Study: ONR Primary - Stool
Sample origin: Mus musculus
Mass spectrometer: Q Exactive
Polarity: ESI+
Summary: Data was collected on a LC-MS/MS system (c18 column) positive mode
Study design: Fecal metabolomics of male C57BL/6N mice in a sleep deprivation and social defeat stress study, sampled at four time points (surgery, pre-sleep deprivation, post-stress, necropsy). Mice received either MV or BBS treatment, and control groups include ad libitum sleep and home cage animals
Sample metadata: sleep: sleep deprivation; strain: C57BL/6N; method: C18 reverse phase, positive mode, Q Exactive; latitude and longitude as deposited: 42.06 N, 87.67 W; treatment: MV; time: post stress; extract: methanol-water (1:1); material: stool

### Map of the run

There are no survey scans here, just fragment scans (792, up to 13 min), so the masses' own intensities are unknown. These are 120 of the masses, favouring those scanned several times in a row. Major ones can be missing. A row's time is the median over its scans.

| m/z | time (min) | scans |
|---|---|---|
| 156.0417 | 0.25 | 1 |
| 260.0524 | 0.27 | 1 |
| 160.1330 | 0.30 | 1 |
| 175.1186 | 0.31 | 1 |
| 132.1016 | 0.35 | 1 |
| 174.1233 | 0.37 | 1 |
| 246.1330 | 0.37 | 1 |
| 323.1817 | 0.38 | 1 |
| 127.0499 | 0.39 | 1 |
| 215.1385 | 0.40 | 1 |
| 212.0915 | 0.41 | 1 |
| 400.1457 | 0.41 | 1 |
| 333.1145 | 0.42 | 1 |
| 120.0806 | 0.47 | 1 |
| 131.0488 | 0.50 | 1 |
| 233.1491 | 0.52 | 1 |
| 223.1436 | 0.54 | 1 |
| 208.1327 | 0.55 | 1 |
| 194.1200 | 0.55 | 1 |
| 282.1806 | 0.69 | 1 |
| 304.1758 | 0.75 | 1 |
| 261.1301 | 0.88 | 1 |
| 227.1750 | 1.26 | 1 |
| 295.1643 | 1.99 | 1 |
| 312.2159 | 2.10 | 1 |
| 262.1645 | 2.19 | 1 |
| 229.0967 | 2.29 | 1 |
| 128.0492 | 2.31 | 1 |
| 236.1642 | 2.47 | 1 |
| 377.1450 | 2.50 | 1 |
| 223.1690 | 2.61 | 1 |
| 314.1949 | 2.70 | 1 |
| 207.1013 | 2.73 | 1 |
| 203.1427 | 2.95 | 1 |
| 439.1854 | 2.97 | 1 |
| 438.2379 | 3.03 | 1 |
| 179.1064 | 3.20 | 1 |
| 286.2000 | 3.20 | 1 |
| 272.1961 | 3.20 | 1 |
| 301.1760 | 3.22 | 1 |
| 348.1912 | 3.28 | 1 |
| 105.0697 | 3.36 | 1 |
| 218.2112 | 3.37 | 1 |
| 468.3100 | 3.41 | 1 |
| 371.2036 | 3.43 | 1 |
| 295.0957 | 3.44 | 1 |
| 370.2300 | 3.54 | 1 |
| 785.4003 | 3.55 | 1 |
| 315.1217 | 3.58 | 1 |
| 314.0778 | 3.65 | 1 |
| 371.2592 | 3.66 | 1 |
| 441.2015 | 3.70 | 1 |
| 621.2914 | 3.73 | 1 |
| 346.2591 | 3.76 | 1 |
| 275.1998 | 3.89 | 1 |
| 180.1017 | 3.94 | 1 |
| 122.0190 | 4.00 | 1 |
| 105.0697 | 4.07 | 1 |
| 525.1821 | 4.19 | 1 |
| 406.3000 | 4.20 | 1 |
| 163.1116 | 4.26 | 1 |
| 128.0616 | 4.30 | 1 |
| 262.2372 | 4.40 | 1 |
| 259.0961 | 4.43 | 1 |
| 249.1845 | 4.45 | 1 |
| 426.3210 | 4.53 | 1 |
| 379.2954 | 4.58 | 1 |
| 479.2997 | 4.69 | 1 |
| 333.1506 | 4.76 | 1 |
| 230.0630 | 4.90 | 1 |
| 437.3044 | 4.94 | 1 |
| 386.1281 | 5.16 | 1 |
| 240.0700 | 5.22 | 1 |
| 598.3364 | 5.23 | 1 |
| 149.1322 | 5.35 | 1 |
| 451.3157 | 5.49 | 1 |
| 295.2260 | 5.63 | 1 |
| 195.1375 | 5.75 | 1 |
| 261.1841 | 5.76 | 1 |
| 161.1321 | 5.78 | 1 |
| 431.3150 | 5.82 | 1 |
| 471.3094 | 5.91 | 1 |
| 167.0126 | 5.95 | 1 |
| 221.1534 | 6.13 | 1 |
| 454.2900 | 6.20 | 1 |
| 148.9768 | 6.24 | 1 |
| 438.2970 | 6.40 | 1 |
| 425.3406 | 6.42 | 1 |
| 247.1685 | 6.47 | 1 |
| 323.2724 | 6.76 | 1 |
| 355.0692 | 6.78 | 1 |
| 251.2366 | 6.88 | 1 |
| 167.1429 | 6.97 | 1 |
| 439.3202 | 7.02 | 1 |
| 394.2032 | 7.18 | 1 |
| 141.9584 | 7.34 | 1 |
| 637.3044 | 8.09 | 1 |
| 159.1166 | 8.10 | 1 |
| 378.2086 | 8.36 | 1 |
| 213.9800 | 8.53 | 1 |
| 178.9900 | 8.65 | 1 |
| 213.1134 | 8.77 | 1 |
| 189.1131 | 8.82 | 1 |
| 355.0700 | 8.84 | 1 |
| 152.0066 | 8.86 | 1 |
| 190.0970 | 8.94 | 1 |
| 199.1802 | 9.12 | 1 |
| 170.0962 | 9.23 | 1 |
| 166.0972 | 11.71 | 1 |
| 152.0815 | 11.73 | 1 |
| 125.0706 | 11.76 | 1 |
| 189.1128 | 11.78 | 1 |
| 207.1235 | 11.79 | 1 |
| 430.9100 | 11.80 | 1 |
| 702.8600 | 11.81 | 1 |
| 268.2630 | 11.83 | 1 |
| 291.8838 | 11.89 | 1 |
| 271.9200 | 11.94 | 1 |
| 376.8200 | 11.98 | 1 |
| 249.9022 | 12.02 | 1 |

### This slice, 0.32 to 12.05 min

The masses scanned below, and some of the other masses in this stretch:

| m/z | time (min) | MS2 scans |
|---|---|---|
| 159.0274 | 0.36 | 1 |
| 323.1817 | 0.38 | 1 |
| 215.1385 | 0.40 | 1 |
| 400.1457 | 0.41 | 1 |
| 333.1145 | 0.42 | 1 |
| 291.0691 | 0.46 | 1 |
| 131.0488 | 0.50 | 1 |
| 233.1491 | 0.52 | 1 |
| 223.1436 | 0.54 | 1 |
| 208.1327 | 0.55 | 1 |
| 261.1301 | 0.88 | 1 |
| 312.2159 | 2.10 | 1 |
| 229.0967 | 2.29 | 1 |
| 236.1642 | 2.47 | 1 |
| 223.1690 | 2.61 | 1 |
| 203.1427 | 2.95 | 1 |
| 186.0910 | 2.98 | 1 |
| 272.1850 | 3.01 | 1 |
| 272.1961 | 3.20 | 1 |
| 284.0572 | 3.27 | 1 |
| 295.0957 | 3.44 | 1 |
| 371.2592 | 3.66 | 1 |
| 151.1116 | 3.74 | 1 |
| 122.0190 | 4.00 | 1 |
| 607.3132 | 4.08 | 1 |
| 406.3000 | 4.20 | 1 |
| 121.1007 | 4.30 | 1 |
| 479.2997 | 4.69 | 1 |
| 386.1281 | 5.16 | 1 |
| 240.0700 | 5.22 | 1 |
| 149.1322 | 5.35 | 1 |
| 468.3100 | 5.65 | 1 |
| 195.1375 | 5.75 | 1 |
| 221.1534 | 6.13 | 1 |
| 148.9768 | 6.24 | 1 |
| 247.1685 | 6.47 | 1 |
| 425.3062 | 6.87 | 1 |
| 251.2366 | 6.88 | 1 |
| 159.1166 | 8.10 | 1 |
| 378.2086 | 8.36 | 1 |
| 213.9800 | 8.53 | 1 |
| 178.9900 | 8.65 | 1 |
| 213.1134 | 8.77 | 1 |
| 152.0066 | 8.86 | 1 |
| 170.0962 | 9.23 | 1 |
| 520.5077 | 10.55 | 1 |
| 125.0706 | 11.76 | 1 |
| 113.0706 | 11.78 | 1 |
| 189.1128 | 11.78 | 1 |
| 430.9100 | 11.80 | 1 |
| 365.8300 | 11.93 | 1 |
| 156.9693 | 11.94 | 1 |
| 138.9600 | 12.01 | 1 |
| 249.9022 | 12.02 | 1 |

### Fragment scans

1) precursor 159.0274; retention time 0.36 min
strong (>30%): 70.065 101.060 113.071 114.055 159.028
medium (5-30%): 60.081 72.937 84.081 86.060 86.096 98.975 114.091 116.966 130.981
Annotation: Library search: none. No formula scored well.

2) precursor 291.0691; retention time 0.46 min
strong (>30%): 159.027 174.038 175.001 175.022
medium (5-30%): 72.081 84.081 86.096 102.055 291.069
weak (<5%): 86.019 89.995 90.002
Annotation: Best ion formula, uncertain: C10H12N4NaO5+.
Possible structures for C10H12N4O5 [M+Na]+ (probability): Inosine, O=c1nc[nH]c2c1ncn2C1OC(CO)C(O)C1O 0.17; O=c1[nH]c(=O)c2ncn(C3CC(O)C(CO)O3)c2[nH]1 0.06; O=c1c2ncn(C3CC(O)C(CO)O3)c2ncn1O 0.04; other 0.73
Peak assignments: 291.069 precursor; 175.022 C5H4N4NaO2+; 174.038 C4H6N4O4+•; 159.027 C5H4N4NaO+; 102.055 C4H8NO2+; 84.081 C5H10N+; 72.081 C4H10N+

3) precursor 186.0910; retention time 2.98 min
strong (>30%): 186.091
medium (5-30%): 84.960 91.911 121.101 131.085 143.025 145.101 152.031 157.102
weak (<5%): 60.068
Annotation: Best ion formula, uncertain: C12H12NO+. A better scan would help confirm this.

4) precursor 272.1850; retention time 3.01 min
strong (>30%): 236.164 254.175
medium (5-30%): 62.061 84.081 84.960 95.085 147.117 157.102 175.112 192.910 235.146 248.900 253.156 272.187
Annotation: C14H26NO4+; most likely C14H25NO4 as [M+H]+. No structure assigned.
Peak assignments: 272.187 precursor; 254.175 C14H24NO3+ loss of H2O; 236.164 C14H22NO2+ loss of 2 H2O; 175.112 C12H15O+; 157.102 C12H13+; 147.117 C11H15+; 95.085 C7H11+; 84.081 C5H10N+; 62.061 C2H8NO+

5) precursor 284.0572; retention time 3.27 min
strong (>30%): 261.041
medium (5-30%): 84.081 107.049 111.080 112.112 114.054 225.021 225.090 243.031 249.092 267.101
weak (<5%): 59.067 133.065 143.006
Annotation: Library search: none. No formula scored well. Small ions: 114.054 C5H8NO2+, 111.080 C7H11O+, 107.049 C7H7O+, 84.081 C5H10N+. Commonly read as 84.081 (lysine or pipecolate immonium), though other structures fit.

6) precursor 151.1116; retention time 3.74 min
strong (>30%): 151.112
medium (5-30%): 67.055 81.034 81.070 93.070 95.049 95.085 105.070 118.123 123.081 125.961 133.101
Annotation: Ion formula C10H15O+; adduct and structure open.
Peak assignments: 151.112 precursor; 133.101 C10H13+ loss of H2O; 123.081 C8H11O+ loss of C2H4; 105.070 C8H9+ loss of C2H6O; 95.085 C7H11+ loss of C3H4O; 95.049 C6H7O+ loss of C4H8; 93.070 C7H9+ loss of C3H6O; 81.070 C6H9+ loss of C4H6O; 81.034 C5H5O+ loss of C5H10; 67.055 C5H7+ loss of C5H8O

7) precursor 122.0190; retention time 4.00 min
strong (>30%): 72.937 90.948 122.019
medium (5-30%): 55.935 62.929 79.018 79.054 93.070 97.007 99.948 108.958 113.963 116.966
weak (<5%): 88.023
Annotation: Reads as inorganic or metal-containing ion.

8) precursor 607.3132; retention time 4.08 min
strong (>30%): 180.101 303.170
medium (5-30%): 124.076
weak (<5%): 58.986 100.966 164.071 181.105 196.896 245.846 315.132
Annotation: Ion formula C33H43N4O7+; adduct and structure open.
Peak assignments: 303.170 C17H23N2O3+; 180.101 C10H14NO2+; 124.076 C7H10NO+

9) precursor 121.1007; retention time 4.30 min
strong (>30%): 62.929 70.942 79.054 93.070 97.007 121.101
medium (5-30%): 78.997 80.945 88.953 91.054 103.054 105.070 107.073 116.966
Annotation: Ion formula C9H13+; adduct and structure open.

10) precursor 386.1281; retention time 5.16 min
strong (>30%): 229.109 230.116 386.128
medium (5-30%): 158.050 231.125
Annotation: C18H20N5O3S+; most likely C18H19N5O3S as [M+H]+. No structure assigned.
Possible structures for C18H19N5O3S [M+H]+ (probability): Nc1ccc(S(=O)(=O)Nc2nc3ccccc3nc2N2CCOCC2)cc1 0.11; other 0.89
Peak assignments: 386.128 precursor; 231.125 C12H15N4O+; 230.116 C12H14N4O+•; 229.109 C12H13N4O+

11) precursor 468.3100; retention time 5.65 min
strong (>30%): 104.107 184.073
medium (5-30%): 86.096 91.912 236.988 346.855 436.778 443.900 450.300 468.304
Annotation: Ion formula C22H47NO7P+; adduct and structure open.
Peak assignments: 468.304 precursor; 184.073 C5H15NO4P+; 104.107 C5H14NO+; 86.096 C5H12N+

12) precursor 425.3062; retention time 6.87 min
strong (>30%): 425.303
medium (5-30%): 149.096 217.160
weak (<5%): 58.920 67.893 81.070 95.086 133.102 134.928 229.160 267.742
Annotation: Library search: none. No formula scored well. Small ions: 149.096 C10H13O+, 95.086 C7H11+.

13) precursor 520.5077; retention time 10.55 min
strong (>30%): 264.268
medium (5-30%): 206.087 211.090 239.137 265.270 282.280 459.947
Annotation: Level 3: Cer 18:1;O2/16:0 | C34H67NO3 | [M+H-H2O]+.
Peak assignments: 264.268 C18H34N+

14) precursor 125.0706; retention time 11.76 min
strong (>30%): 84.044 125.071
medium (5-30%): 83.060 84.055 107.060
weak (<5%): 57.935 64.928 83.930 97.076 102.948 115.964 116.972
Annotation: Ion formula C6H9N2O+; adduct and structure open.
Peak assignments: 125.071 precursor; 107.060 C6H7N2+ loss of H2O; 84.044 C4H6NO+ loss of C2H3N; 83.060 C4H7N2+ loss of C2H2O

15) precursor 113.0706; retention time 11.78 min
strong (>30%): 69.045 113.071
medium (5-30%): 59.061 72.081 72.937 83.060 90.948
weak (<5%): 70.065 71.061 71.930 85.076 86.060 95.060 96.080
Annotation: C5H9N2O+; most likely C5H8N2O as [M+H]+. No structure assigned.
Possible structures for C5H8N2O [M+H]+ (probability): OCCn1ccnc1 0.18; other 0.82
Peak assignments: 113.071 precursor; 86.060 C4H8NO+ loss of HCN; 83.060 C4H7N2+ loss of CH2O; 71.061 C3H7N2+ loss of C2H2O; 69.045 C3H5N2+ loss of C2H4O; 59.061 C2H7N2+ loss of C3H2O

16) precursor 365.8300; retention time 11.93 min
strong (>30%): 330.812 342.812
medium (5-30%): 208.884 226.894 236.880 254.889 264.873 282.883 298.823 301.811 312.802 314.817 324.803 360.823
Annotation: Reads as inorganic or metal-containing ion.

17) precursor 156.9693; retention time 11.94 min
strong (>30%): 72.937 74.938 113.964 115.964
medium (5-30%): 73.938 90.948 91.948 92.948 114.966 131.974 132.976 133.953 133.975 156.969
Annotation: Reads as inorganic or metal-containing ion.

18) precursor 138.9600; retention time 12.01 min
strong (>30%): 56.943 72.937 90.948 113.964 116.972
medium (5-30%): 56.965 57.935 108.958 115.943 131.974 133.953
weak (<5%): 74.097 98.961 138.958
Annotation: Reads as inorganic or metal-containing ion.

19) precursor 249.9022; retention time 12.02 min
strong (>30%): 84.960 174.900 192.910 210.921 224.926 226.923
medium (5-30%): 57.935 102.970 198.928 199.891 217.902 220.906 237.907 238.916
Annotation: Reads as inorganic or metal-containing ion.

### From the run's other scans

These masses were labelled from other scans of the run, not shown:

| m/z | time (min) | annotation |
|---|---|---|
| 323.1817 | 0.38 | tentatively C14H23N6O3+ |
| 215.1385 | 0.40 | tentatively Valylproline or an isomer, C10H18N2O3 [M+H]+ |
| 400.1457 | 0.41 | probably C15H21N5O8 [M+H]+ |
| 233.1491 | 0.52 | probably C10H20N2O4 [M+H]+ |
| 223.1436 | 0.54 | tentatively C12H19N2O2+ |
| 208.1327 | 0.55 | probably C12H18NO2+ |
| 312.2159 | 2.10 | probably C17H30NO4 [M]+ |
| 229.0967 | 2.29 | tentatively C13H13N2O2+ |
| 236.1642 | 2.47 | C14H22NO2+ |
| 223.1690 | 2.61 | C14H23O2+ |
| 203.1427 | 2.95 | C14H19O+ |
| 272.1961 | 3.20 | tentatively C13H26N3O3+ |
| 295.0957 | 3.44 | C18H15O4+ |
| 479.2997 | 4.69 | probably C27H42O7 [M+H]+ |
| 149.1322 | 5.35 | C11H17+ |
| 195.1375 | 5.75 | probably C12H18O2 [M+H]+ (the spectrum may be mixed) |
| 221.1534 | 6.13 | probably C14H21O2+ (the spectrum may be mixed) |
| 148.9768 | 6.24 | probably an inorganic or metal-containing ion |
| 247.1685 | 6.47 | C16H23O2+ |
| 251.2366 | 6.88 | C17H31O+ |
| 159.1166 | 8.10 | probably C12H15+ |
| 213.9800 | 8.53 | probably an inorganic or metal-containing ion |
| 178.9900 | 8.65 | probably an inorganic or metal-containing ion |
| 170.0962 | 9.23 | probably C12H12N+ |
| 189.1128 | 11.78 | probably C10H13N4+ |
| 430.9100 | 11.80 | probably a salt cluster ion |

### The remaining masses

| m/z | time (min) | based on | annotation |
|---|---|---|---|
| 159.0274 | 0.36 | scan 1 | unassigned |
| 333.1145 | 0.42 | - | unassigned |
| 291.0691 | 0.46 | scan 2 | tentatively C10H12N4NaO5+ |
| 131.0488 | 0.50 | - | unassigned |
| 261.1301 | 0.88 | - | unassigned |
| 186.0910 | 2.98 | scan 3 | tentatively C12H12NO+ |
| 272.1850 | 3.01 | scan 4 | probably C14H25NO4 [M+H]+ |
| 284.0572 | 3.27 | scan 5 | unassigned |
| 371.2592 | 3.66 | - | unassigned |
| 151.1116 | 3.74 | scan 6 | C10H15O+ |
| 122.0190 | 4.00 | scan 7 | probably an inorganic or metal-containing ion |
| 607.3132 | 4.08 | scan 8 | C33H43N4O7+ |
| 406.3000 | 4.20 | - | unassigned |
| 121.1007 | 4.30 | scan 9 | probably C9H13+ |
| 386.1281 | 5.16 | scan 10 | probably C18H19N5O3S [M+H]+ |
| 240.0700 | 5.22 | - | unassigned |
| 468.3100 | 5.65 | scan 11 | C22H47NO7P+ |
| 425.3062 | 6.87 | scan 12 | unassigned |
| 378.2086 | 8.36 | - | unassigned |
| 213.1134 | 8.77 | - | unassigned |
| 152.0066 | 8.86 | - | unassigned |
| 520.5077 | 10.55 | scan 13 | Cer 18:1;O2/16:0, C34H67NO3 [M+H-H2O]+ |
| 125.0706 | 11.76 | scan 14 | C6H9N2O+ |
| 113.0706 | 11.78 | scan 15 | probably C5H8N2O [M+H]+ |
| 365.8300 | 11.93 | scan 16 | probably an inorganic or metal-containing ion |
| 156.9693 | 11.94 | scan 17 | probably an inorganic or metal-containing ion |
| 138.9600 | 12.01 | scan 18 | probably an inorganic or metal-containing ion |
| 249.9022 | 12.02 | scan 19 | probably an inorganic or metal-containing ion |